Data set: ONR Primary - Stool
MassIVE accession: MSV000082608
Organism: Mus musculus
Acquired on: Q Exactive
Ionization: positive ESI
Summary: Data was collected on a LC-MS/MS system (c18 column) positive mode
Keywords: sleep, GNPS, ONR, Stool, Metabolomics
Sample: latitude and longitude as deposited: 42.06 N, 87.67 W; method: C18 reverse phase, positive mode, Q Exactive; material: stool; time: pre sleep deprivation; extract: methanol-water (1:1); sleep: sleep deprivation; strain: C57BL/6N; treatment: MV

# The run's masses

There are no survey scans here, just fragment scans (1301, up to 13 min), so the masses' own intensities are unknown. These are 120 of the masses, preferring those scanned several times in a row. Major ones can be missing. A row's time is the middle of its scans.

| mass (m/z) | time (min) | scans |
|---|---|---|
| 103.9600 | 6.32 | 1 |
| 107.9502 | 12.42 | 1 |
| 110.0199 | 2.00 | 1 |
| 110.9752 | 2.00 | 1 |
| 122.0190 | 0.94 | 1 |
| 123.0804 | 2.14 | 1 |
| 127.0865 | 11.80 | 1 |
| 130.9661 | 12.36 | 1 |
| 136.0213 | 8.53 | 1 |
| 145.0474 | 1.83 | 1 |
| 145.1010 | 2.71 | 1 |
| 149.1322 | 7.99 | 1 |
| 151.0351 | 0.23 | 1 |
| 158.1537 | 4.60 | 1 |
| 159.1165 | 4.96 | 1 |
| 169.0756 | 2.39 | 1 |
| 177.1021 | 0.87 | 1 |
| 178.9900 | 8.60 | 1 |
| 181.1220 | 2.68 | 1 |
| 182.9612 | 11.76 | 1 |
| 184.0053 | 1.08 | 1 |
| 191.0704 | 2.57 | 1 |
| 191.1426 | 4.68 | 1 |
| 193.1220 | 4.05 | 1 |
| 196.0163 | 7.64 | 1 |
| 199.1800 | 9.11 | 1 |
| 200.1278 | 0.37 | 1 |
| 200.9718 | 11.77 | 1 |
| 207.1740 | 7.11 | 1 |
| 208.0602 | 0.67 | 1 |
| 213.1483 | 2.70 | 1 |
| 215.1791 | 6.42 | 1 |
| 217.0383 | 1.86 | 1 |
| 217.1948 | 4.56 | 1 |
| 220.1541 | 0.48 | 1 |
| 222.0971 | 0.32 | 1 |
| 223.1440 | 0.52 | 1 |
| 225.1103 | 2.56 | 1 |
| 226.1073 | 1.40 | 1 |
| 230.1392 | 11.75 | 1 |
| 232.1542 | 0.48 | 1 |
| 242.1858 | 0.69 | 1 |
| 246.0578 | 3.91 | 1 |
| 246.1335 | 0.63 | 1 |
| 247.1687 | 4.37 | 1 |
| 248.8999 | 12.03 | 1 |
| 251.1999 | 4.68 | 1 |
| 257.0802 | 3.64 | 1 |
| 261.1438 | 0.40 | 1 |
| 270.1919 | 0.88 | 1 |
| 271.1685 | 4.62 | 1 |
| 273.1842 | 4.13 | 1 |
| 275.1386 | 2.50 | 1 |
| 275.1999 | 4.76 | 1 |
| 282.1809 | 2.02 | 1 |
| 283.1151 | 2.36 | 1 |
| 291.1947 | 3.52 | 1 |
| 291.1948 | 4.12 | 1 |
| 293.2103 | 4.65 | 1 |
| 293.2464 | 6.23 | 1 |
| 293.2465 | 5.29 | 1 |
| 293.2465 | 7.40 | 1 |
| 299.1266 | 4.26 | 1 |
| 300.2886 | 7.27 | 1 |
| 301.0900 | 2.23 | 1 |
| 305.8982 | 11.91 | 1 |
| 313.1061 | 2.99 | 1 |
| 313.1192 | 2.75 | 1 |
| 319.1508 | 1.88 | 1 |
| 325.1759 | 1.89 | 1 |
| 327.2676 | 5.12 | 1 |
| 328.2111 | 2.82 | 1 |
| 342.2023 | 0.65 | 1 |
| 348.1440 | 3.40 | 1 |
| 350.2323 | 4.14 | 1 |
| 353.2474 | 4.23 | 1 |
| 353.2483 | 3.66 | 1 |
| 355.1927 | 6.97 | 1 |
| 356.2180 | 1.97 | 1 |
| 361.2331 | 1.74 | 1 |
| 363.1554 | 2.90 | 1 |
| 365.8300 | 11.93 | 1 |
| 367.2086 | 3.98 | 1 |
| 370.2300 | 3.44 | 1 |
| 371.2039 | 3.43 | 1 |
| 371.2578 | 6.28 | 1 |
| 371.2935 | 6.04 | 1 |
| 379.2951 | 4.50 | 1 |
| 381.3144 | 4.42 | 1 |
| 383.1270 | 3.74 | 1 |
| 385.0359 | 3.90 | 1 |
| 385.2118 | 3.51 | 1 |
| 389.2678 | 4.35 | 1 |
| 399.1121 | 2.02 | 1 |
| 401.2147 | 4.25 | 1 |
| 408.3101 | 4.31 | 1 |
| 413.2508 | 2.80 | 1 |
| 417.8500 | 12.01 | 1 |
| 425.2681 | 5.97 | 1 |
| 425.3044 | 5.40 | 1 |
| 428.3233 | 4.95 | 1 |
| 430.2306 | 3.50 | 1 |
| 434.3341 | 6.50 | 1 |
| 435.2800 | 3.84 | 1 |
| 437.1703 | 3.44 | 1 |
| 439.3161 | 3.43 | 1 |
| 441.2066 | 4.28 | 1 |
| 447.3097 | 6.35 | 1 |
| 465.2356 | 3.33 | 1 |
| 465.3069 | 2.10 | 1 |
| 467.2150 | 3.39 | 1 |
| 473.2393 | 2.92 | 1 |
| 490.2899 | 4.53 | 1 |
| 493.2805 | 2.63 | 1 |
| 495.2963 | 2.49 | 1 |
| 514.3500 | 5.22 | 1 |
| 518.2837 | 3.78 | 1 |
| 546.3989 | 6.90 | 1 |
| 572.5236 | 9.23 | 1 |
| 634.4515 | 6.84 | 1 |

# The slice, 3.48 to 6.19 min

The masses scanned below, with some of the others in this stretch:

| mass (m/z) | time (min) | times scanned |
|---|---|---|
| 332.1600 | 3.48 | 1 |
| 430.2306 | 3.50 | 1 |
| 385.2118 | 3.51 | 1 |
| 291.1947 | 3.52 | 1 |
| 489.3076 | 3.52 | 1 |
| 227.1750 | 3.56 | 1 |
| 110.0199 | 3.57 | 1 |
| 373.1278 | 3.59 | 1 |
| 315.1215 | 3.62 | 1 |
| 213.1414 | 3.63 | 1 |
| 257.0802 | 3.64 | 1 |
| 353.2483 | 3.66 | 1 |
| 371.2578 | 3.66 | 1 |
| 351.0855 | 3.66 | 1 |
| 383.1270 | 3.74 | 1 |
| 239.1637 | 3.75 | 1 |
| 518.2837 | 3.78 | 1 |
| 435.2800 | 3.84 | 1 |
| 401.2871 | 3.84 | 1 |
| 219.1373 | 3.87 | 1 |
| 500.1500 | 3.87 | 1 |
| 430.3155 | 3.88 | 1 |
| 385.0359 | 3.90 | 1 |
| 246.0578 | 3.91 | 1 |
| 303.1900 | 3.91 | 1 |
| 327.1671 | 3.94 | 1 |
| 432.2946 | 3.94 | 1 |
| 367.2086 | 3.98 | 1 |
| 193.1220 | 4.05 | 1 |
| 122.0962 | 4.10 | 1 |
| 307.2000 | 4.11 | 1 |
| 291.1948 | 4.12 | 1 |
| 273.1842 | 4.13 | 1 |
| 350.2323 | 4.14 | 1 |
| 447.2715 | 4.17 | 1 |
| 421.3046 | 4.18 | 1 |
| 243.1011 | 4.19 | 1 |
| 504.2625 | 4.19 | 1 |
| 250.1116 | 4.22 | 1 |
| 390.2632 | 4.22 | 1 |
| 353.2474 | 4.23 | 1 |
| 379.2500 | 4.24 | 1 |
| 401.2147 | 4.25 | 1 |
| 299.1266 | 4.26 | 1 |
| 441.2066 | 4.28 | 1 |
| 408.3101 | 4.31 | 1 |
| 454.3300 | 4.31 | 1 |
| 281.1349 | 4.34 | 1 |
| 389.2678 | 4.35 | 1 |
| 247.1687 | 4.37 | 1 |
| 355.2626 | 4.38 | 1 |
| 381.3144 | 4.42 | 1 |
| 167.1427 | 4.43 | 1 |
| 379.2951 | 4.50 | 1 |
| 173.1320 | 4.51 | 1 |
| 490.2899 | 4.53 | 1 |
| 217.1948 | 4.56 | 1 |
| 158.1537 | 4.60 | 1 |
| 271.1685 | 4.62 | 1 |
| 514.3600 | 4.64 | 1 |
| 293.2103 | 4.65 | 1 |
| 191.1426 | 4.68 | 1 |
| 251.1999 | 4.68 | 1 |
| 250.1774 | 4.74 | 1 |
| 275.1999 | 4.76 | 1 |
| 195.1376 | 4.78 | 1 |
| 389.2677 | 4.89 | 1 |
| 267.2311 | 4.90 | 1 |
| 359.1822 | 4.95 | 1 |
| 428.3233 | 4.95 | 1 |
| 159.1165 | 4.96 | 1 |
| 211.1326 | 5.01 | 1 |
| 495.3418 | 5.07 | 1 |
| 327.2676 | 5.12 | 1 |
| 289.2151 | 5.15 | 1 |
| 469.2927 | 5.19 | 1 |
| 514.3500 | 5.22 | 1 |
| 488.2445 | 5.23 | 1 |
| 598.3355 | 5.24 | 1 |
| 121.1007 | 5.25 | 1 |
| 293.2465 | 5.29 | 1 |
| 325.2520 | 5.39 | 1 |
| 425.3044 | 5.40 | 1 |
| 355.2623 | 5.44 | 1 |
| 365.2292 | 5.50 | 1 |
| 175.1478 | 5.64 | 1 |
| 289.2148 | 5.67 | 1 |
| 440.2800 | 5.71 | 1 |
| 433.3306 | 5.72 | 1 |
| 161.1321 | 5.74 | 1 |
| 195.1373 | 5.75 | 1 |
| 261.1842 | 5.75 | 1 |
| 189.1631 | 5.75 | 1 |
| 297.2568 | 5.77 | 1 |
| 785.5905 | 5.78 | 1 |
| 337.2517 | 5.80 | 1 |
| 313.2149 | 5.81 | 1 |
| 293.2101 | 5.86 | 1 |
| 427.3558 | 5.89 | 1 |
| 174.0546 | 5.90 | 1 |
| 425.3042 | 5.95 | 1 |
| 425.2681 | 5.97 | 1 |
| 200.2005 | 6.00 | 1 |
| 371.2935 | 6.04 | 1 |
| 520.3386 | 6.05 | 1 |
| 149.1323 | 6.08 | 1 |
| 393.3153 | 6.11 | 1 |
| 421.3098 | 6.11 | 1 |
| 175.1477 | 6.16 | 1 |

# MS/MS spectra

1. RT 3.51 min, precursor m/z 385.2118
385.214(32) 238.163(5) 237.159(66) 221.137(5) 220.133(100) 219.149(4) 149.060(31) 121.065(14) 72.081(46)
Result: The ion is C22H29N2O4+.
Peak formulas, by exact mass:
  72.081 C4H10N+
  121.065 C8H9O+
  149.060 C9H9O2+
  219.149 C13H19N2O+
  220.133 C13H18NO2+
  237.159 C13H21N2O2+
  385.214 C22H29N2O4+ (precursor)

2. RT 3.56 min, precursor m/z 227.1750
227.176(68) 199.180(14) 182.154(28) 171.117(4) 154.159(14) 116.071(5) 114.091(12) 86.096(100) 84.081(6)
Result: The ion is C12H23N2O2+.
Peak formulas, by exact mass:
  84.081 C5H10N+
  86.096 C5H12N+
  114.091 C6H12NO+
  116.071 C5H10NO2+
  154.159 C10H20N+ loss of C2H3NO2
  182.154 C11H20NO+ loss of CH3NO
  199.180 C11H23N2O+ loss of CO
  227.176 C12H23N2O2+ (precursor)

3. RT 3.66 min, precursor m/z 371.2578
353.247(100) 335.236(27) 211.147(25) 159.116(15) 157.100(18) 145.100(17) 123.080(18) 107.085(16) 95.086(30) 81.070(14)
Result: Level 3: related to the [M+H-2H2O]+ ion of 3a,4b,7a-trihydroxy-5b-cholanoic acid, CC(CCC(=O)O)C1CCC2C3C(O)CC4C(O)C(O)CCC4(C)C3CCC12C, with -H2 (-2.0157 Da). (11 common, 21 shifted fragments) That gives C24H35O3+. The formula is firmer than the structure.
Peak formulas, by exact mass:
  95.086 C7H11+
  107.085 C8H11+
  145.100 C11H13+
  157.100 C12H13+
  159.116 C12H15+
  211.147 C16H19+
  335.236 C24H31O+ loss of 2 H2O
  353.247 C24H33O2+ loss of H2O

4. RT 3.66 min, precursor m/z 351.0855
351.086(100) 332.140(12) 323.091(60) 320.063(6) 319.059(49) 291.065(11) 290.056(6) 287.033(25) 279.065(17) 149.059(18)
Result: The ion is C20H15O6+.
Peak formulas, by exact mass:
  149.059 C9H9O2+
  279.065 C17H11O4+ loss of C3H4O2
  291.065 C18H11O4+ loss of C2H4O2
  319.059 C19H11O5+ loss of CH4O
  323.091 C19H15O5+ loss of CO
  351.086 C20H15O6+ (precursor)

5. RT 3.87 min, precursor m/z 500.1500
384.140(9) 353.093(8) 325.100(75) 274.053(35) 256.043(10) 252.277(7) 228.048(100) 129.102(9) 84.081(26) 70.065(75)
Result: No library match. Formula: undetermined. Low-mass fragments fit 129.102 C6H13N2O+, 84.081 C5H10N+, 70.065 C4H8N+.

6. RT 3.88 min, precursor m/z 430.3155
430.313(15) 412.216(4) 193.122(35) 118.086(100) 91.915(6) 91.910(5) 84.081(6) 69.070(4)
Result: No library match. Candidate ion formulas, none certain: C23H44NO6+, score 0.68. Top candidate: [M+H]+ of C23H43NO6. If C23H44NO6+: peaks explained: 193.122 C12H17O2+, 118.086 C5H12NO2+, 84.081 C5H10N+, 69.070 C5H9+.

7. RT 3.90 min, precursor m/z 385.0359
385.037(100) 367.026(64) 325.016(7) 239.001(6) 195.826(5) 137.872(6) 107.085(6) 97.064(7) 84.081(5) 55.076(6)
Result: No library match. Candidate ion formulas, none certain: C14H14ClN4O5S+, score 0.15. Mass differences fit H2O to 367.026, C2H4O2 to 325.016. Low-mass fragments fit 107.085 C8H11+, 84.081 C5H10N+.

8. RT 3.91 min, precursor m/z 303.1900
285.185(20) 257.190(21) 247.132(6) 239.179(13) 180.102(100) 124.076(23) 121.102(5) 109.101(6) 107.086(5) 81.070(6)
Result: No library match. Formula: undetermined. Low-mass fragments fit 124.076 C7H10NO+, 121.102 C9H13+, 109.101 C8H13+, 107.086 C8H11+, 81.070 C6H9+.

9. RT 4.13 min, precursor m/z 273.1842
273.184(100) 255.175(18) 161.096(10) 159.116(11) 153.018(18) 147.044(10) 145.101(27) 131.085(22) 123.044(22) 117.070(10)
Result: The ion is C18H25O2+.
Peak formulas, by exact mass:
  117.070 C9H9+
  123.044 C7H7O2+
  131.085 C10H11+
  145.101 C11H13+
  147.044 C9H7O2+
  159.116 C12H15+
  161.096 C11H13O+
  255.175 C18H23O+ loss of H2O
  273.184 C18H25O2+ (precursor)

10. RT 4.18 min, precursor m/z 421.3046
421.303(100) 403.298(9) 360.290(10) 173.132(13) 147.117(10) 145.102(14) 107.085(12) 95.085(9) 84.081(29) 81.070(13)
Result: Tentative composition C24H41N2O4+.
Peak formulas, by exact mass:
  81.070 C6H9+
  84.081 C5H10N+
  95.085 C7H11+
  107.085 C8H11+
  145.102 C11H13+
  147.117 C11H15+
  173.132 C13H17+
  360.290 C23H38NO2+ loss of CH3NO2
  421.303 C24H41N2O4+ (precursor)

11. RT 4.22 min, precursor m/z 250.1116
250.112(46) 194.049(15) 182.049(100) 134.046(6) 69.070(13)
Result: The ion is C11H16N5S+.
Peak formulas, by exact mass:
  69.070 C5H9+
  134.046 C5H4N5+
  182.049 C6H8N5S+ loss of C5H8
  194.049 C7H8N5S+ loss of C4H8
  250.112 C11H16N5S+ (precursor)

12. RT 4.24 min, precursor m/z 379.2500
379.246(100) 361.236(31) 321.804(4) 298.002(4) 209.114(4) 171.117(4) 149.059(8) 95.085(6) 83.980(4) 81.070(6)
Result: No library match. Formula: undetermined. Low-mass fragments fit 171.117 C13H15+, 95.085 C7H11+, 81.070 C6H9+.

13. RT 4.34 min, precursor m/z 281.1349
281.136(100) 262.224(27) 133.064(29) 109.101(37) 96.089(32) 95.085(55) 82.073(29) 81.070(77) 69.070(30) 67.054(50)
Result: The ion is C13H22NaO5+. This ion alone may not settle the call.
Peak formulas, by exact mass:
  67.054 C5H7+
  69.070 C5H9+
  81.070 C6H9+
  95.085 C7H11+
  109.101 C8H13+
  133.064 C9H9O+
  281.136 C13H22NaO5+ (precursor)

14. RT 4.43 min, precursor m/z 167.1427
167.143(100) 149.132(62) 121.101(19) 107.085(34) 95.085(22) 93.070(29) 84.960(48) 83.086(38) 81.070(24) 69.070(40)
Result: The ion is C11H19O+.
Peak formulas, by exact mass:
  69.070 C5H9+ loss of C6H10O
  81.070 C6H9+ loss of C5H10O
  83.086 C6H11+ loss of C5H8O
  93.070 C7H9+ loss of C4H10O
  95.085 C7H11+ loss of C4H8O
  107.085 C8H11+ loss of C3H8O
  121.101 C9H13+ loss of C2H6O
  149.132 C11H17+ loss of H2O
  167.143 C11H19O+ (precursor)

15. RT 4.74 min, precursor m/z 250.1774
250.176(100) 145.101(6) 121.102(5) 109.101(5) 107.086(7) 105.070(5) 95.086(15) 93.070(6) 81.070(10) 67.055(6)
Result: The ion is C13H25NNaO2+. This ion alone may not settle the call.
Peak formulas, by exact mass:
  67.055 C5H7+
  81.070 C6H9+
  93.070 C7H9+
  95.086 C7H11+
  105.070 C8H9+
  107.086 C8H11+
  109.101 C8H13+
  121.102 C9H13+
  145.101 C11H13+
  250.176 C13H25NNaO2+ (precursor)

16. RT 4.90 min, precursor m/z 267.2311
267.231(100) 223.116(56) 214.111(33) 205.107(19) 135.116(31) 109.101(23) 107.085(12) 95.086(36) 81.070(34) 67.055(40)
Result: The ion is C17H31O2+.
Peak formulas, by exact mass:
  67.055 C5H7+
  81.070 C6H9+
  95.086 C7H11+
  107.085 C8H11+
  109.101 C8H13+
  135.116 C10H15+
  267.231 C17H31O2+ (precursor)

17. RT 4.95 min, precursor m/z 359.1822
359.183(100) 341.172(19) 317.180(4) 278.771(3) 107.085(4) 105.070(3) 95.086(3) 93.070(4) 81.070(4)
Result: Likely formula C19H28O5 ([M+Na]+, ion C19H28NaO5+).
Peak formulas, by exact mass:
  81.070 C6H9+
  93.070 C7H9+
  105.070 C8H9+
  107.085 C8H11+
  341.172 C19H26NaO4+ loss of H2O
  359.183 C19H28NaO5+ (precursor)

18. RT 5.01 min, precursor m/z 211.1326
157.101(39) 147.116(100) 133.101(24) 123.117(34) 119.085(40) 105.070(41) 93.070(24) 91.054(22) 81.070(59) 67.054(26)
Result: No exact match. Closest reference: FA 12:2;O2 ([M+H]+ 229.1434), shifted by -18.0106 (-H2O). 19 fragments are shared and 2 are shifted. That gives C12H19O3+. The formula is firmer than the structure.
Peak formulas, by exact mass:
  67.054 C5H7+
  81.070 C6H9+
  91.054 C7H7+
  93.070 C7H9+
  105.070 C8H9+
  119.085 C9H11+ loss of C3H8O3
  123.117 C9H15+ loss of C3H4O3
  133.101 C10H13+ loss of C2H6O3
  147.116 C11H15+ loss of CH2O2 + H2O
  157.101 C12H13+ loss of 3 H2O

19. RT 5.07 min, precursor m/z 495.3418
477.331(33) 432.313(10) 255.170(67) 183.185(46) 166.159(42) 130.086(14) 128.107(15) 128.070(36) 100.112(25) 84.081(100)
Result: The ion is C27H47N2O6+.
Peak formulas, by exact mass:
  84.081 C5H10N+
  100.112 C6H14N+
  128.070 C6H10NO2+
  128.107 C7H14NO+
  130.086 C6H12NO2+
  166.159 C11H20N+
  183.185 C11H23N2+
  255.170 C13H23N2O3+
  477.331 C27H45N2O5+ loss of H2O

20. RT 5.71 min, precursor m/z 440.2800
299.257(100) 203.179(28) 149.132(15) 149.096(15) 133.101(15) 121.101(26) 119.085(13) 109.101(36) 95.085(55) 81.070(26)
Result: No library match. Candidate ion formulas, none certain: C27H38NO4+, score 0.47. Low-mass fragments fit 149.132 C11H17+, 149.096 C10H13O+, 133.101 C10H13+, 121.101 C9H13+, 119.085 C9H11+, 109.101 C8H13+, 95.085 C7H11+, 81.070 C6H9+.

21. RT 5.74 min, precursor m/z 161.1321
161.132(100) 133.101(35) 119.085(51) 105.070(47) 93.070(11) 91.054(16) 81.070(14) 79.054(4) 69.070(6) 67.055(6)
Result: The ion is C12H17+.
Peak formulas, by exact mass:
  67.055 C5H7+ loss of C7H10
  69.070 C5H9+ loss of C7H8
  79.054 C6H7+ loss of C6H10
  81.070 C6H9+ loss of C6H8
  91.054 C7H7+ loss of C5H10
  93.070 C7H9+ loss of C5H8
  105.070 C8H9+ loss of C4H8
  119.085 C9H11+ loss of C3H6
  133.101 C10H13+ loss of C2H4
  161.132 C12H17+ (precursor)

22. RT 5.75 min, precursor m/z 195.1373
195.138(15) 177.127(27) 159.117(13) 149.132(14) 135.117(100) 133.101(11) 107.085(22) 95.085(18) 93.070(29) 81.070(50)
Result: The ion is C12H19O2+.
Peak formulas, by exact mass:
  81.070 C6H9+
  93.070 C7H9+
  95.085 C7H11+
  107.085 C8H11+ loss of C4H8O2
  133.101 C10H13+ loss of C2H6O2
  135.117 C10H15+ loss of C2H4O2
  149.132 C11H17+ loss of CH2O2
  159.117 C12H15+ loss of 2 H2O
  177.127 C12H17O+ loss of H2O
  195.138 C12H19O2+ (precursor)

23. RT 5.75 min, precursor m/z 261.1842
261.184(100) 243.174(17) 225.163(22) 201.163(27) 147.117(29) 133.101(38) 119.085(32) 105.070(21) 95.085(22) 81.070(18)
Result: The ion is C17H25O2+.
Peak formulas, by exact mass:
  81.070 C6H9+
  95.085 C7H11+
  105.070 C8H9+
  119.085 C9H11+
  133.101 C10H13+
  147.117 C11H15+
  201.163 C15H21+ loss of C2H4O2
  225.163 C17H21+ loss of 2 H2O
  243.174 C17H23O+ loss of H2O
  261.184 C17H25O2+ (precursor)

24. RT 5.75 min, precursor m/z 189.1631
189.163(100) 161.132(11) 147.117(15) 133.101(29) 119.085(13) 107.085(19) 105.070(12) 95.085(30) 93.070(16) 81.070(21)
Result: The ion is C14H21+.
Peak formulas, by exact mass:
  81.070 C6H9+
  93.070 C7H9+ loss of C7H12
  95.085 C7H11+ loss of C7H10
  105.070 C8H9+ loss of C6H12
  107.085 C8H11+ loss of C6H10
  119.085 C9H11+ loss of C5H10
  133.101 C10H13+ loss of C4H8
  147.117 C11H15+ loss of C3H6
  161.132 C12H17+ loss of C2H4
  189.163 C14H21+ (precursor)

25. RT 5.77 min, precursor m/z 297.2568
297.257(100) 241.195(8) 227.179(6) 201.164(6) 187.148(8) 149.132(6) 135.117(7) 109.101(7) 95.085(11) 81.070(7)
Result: The ion is C22H33+.
Peak formulas, by exact mass:
  81.070 C6H9+
  95.085 C7H11+
  109.101 C8H13+
  135.117 C10H15+
  149.132 C11H17+
  187.148 C14H19+
  201.164 C15H21+ loss of C7H12
  227.179 C17H23+ loss of C5H10
  241.195 C18H25+ loss of C4H8
  297.257 C22H33+ (precursor)

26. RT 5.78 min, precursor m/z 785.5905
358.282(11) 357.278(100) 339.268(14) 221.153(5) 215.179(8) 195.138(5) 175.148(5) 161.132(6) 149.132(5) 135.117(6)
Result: The ion is C48H81O8+.
Peak formulas, by exact mass:
  135.117 C10H15+
  149.132 C11H17+
  161.132 C12H17+
  175.148 C13H19+
  195.138 C12H19O2+
  215.179 C16H23+
  221.153 C14H21O2+
  339.268 C24H35O+
  357.278 C24H37O2+

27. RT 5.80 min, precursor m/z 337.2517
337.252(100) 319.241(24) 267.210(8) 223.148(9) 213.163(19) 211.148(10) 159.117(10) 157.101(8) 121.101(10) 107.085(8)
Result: The ion is C24H33O+.
Peak formulas, by exact mass:
  107.085 C8H11+
  121.101 C9H13+
  157.101 C12H13+
  159.117 C12H15+
  211.148 C16H19+
  213.163 C16H21+
  223.148 C17H19+
  267.210 C20H27+ loss of C4H6O
  319.241 C24H31+ loss of H2O
  337.252 C24H33O+ (precursor)

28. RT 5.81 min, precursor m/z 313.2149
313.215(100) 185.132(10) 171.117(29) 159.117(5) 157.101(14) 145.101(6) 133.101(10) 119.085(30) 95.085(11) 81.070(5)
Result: The ion is C21H29O2+.
Peak formulas, by exact mass:
  81.070 C6H9+
  95.085 C7H11+
  119.085 C9H11+
  133.101 C10H13+
  145.101 C11H13+
  157.101 C12H13+
  159.117 C12H15+
  171.117 C13H15+
  185.132 C14H17+
  313.215 C21H29O2+ (precursor)

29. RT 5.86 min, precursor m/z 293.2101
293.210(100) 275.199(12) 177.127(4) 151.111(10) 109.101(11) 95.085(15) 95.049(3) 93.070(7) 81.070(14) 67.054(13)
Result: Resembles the [M+H-H2O]+ spectrum of FA 18:2;O (m/z 279.2319); the precursor differs by +O -H2. (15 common, 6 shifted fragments) That gives C18H29O3+. Reads as CH2 oxidized to a carbonyl. Treat the relationship as a lead only.
Peak formulas, by exact mass:
  67.054 C5H7+
  81.070 C6H9+
  93.070 C7H9+
  95.049 C6H7O+
  95.085 C7H11+
  109.101 C8H13+
  151.111 C10H15O+
  177.127 C12H17O+
  275.199 C18H27O2+ loss of H2O
  293.210 C18H29O3+ (precursor)

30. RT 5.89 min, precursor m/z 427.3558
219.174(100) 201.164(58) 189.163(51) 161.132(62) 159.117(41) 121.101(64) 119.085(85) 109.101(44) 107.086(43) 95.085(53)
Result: The ion is C29H47O2+.
Peak formulas, by exact mass:
  95.085 C7H11+
  107.086 C8H11+
  109.101 C8H13+
  119.085 C9H11+
  121.101 C9H13+
  159.117 C12H15+
  161.132 C12H17+
  189.163 C14H21+
  201.164 C15H21+
  219.174 C15H23O+

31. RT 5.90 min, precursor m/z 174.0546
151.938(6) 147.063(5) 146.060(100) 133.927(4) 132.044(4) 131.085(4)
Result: The ion is C10H8NO2+.
Chance of each structure:
  (2-oxo-2,3-dihydro-1H-indol-3-yl)acetic acid, O=C(O)CC1C(O)=Nc2ccccc21 as [M+H-H2O]+: 26%
  N-Phenylmaleimide, O=C1C=CC(=O)N1c1ccccc1 as [M+H]+: 4%
  not listed: 70%
Peak formulas, by exact mass:
  132.044 C8H6NO+ loss of C2H2O
  146.060 C9H8NO+ loss of CO

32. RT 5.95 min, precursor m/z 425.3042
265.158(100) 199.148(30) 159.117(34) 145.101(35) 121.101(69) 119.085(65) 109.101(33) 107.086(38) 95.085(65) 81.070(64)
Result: The ion is C28H41O3+.
Chance of each structure for C28H40O3 [M+H]+:
  CC=CC1OC(CC=CC=C(C)CC(C)C=C(C)C=CC2CC=CC(=O)O2)CCC1C: 9%
  9(11)-Dehydroaxinysterol, C=C(C)C(C)C=CC(C)C1CCC2C34C=CC5(CC(O)CCC5(C)C3=CCC12C)OO4: 7%
  C=C1C(=CC=C2CCCC3(C)C2CCC3C(C)C=CC=CC=CCO)CC(O)CC1O: 3%
  not listed: 81%
Peak formulas, by exact mass:
  81.070 C6H9+
  95.085 C7H11+
  107.086 C8H11+
  109.101 C8H13+
  119.085 C9H11+
  121.101 C9H13+
  145.101 C11H13+
  159.117 C12H15+
  199.148 C15H19+
  265.158 C19H21O+

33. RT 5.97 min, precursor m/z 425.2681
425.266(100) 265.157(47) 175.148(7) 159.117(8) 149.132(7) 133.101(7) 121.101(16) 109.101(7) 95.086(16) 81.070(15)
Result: The ion is C27H37O4+.
Peak formulas, by exact mass:
  81.070 C6H9+
  95.086 C7H11+
  109.101 C8H13+
  121.101 C9H13+
  133.101 C10H13+
  149.132 C11H17+
  159.117 C12H15+
  175.148 C13H19+
  265.157 C19H21O+
  425.266 C27H37O4+ (precursor)

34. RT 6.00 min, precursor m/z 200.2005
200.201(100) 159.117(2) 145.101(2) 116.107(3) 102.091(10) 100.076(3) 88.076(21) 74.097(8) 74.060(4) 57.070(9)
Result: Likely formula C12H25NO ([M+H]+, ion C12H26NO+).
Chance of each structure for C12H25NO [M+H]+:
  Dodecanamide, CCCCCCCCCCCC(N)=O: 38%
  N,N-Dimethyldecanamide, CCCCCCCCCC(=O)N(C)C: 6%
  not listed: 56%
Peak formulas, by exact mass:
  57.070 C4H9+
  74.060 C3H8NO+
  74.097 C4H12N+
  88.076 C4H10NO+
  100.076 C5H10NO+
  102.091 C5H12NO+ loss of C7H14
  116.107 C6H14NO+ loss of C6H12
  200.201 C12H26NO+ (precursor)

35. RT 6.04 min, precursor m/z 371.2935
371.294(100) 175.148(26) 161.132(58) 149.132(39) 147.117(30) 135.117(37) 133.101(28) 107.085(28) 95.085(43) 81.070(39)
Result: The ion is C25H39O2+.
Peak formulas, by exact mass:
  81.070 C6H9+
  95.085 C7H11+
  107.085 C8H11+
  133.101 C10H13+
  135.117 C10H15+
  147.117 C11H15+
  149.132 C11H17+
  161.132 C12H17+
  175.148 C13H19+
  371.294 C25H39O2+ (precursor)

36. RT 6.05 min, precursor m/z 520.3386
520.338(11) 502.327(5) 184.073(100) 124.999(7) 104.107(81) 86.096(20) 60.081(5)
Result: Level 3: LPC 18:2 | C26H50NO7P | [M+H]+.
Peak formulas, by exact mass:
  60.081 C3H10N+
  86.096 C5H12N+
  104.107 C5H14NO+
  124.999 C2H6O4P+
  184.073 C5H15NO4P+
  502.327 C26H49NO6P+ loss of H2O
  520.338 C26H51NO7P+ (precursor)

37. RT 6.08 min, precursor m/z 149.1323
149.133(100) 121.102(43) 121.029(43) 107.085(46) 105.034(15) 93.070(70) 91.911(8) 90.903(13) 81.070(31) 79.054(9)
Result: The ion is C11H17+.
Peak formulas, by exact mass:
  79.054 C6H7+ loss of C5H10
  81.070 C6H9+ loss of C5H8
  93.070 C7H9+ loss of C4H8
  107.085 C8H11+ loss of C3H6
  121.102 C9H13+ loss of C2H4
  149.133 C11H17+ (precursor)

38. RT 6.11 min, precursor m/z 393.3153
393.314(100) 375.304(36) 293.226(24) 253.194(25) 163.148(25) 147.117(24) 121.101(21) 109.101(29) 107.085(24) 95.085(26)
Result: The ion is C28H41O+.
Peak formulas, by exact mass:
  95.085 C7H11+
  107.085 C8H11+
  109.101 C8H13+
  121.101 C9H13+
  147.117 C11H15+
  163.148 C12H19+
  253.194 C19H25+
  293.226 C22H29+
  375.304 C28H39+ loss of H2O
  393.314 C28H41O+ (precursor)

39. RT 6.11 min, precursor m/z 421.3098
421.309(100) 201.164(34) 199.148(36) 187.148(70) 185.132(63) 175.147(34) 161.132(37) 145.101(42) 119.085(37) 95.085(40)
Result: The ion is C29H41O2+.
Peak formulas, by exact mass:
  95.085 C7H11+
  119.085 C9H11+
  145.101 C11H13+
  161.132 C12H17+
  175.147 C13H19+
  185.132 C14H17+
  187.148 C14H19+
  199.148 C15H19+
  201.164 C15H21+
  421.309 C29H41O2+ (precursor)

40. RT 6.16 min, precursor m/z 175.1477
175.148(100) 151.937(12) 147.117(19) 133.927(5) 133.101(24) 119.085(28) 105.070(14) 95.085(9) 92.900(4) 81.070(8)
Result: The ion is C13H19+.
Peak formulas, by exact mass:
  81.070 C6H9+ loss of C7H10
  95.085 C7H11+ loss of C6H8
  105.070 C8H9+ loss of C5H10
  119.085 C9H11+ loss of C4H8
  133.101 C10H13+ loss of C3H6
  147.117 C11H15+ loss of C2H4
  175.148 C13H19+ (precursor)

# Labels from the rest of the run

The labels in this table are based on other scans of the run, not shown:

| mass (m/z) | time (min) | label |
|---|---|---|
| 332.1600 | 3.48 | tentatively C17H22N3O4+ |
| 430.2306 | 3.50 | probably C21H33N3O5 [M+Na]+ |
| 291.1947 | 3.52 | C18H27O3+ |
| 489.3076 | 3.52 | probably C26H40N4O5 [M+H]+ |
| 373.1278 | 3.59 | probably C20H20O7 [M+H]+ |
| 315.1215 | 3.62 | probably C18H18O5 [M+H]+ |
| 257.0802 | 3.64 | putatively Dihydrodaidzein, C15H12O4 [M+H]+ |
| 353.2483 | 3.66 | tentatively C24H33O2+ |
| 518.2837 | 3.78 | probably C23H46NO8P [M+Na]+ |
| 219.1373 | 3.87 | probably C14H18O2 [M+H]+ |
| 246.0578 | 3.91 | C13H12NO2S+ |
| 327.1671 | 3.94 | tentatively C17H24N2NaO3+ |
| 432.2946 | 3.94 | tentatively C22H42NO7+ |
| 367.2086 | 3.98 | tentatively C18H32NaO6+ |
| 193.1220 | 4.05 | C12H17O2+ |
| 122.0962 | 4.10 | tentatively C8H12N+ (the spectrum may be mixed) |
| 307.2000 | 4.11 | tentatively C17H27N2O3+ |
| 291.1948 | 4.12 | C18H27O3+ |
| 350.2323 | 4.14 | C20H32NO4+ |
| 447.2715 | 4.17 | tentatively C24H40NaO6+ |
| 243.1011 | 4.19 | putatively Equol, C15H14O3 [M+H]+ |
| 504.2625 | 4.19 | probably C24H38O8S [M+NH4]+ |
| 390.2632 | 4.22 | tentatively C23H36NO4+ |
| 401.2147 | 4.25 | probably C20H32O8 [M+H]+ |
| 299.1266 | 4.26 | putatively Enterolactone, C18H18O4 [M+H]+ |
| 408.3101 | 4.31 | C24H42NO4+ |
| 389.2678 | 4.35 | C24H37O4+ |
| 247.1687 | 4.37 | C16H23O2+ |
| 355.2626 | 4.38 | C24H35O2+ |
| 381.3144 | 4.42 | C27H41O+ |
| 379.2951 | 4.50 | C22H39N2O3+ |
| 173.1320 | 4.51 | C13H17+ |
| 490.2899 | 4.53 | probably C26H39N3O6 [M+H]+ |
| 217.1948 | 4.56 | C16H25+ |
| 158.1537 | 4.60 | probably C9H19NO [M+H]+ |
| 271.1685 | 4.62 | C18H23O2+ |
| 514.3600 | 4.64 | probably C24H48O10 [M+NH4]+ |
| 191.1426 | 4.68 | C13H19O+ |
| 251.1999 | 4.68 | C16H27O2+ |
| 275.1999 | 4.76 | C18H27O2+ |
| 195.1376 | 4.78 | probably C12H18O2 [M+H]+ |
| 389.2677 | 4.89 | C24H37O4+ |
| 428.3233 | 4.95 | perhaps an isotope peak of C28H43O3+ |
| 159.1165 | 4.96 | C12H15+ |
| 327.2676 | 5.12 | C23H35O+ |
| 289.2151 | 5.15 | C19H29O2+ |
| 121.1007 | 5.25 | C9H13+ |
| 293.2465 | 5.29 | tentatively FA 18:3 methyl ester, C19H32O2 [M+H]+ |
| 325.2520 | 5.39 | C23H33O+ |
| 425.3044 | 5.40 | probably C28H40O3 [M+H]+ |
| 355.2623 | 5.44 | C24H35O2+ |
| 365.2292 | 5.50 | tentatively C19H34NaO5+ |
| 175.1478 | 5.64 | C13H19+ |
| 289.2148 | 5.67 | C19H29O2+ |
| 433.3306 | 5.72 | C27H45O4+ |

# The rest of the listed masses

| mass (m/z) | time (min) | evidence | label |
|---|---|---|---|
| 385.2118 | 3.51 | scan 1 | C22H29N2O4+ |
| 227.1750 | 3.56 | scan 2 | C12H23N2O2+ |
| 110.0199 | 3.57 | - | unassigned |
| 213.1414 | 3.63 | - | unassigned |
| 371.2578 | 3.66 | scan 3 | C24H35O3+ |
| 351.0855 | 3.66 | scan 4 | C20H15O6+ |
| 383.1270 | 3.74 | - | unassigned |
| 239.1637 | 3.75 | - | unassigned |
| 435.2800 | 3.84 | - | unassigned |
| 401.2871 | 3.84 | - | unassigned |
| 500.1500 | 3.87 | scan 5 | unassigned |
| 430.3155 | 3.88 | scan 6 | unassigned |
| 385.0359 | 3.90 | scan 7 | unassigned |
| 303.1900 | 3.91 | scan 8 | unassigned |
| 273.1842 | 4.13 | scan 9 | C18H25O2+ |
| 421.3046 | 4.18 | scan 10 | tentatively C24H41N2O4+ |
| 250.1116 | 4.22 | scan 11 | C11H16N5S+ |
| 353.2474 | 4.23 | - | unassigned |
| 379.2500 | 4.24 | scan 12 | unassigned |
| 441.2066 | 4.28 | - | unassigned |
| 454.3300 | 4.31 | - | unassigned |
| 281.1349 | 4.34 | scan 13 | probably C13H22NaO5+ |
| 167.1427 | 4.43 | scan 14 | C11H19O+ |
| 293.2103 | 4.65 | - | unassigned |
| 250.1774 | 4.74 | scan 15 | probably C13H25NNaO2+ |
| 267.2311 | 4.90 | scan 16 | C17H31O2+ |
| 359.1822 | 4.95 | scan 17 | probably C19H28O5 [M+Na]+ |
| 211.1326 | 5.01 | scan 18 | C12H19O3+ |
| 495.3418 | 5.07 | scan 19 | C27H47N2O6+ |
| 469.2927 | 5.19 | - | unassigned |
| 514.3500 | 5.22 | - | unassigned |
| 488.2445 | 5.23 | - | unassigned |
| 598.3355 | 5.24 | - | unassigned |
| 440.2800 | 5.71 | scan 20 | unassigned |
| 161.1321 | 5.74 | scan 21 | C12H17+ |
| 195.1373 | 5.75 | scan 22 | C12H19O2+ |
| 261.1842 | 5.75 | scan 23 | C17H25O2+ |
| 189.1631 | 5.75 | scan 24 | C14H21+ |
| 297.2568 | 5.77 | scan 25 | C22H33+ |
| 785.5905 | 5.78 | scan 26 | C48H81O8+ |
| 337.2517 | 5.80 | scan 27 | C24H33O+ |
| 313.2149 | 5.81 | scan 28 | C21H29O2+ |
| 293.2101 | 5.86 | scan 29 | C18H29O3+ |
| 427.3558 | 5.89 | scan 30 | C29H47O2+ |
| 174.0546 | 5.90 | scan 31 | C10H8NO2+ |
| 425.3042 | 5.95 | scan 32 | C28H41O3+ |
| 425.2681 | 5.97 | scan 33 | C27H37O4+ |
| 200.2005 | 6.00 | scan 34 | probably C12H25NO [M+H]+ |
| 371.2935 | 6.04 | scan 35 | C25H39O2+ |
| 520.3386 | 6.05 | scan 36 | LPC 18:2, C26H50NO7P [M+H]+ |
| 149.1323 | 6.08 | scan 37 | C11H17+ |
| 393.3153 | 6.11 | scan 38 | C28H41O+ |
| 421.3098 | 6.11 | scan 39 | C29H41O2+ |
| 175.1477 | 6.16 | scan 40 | C13H19+ |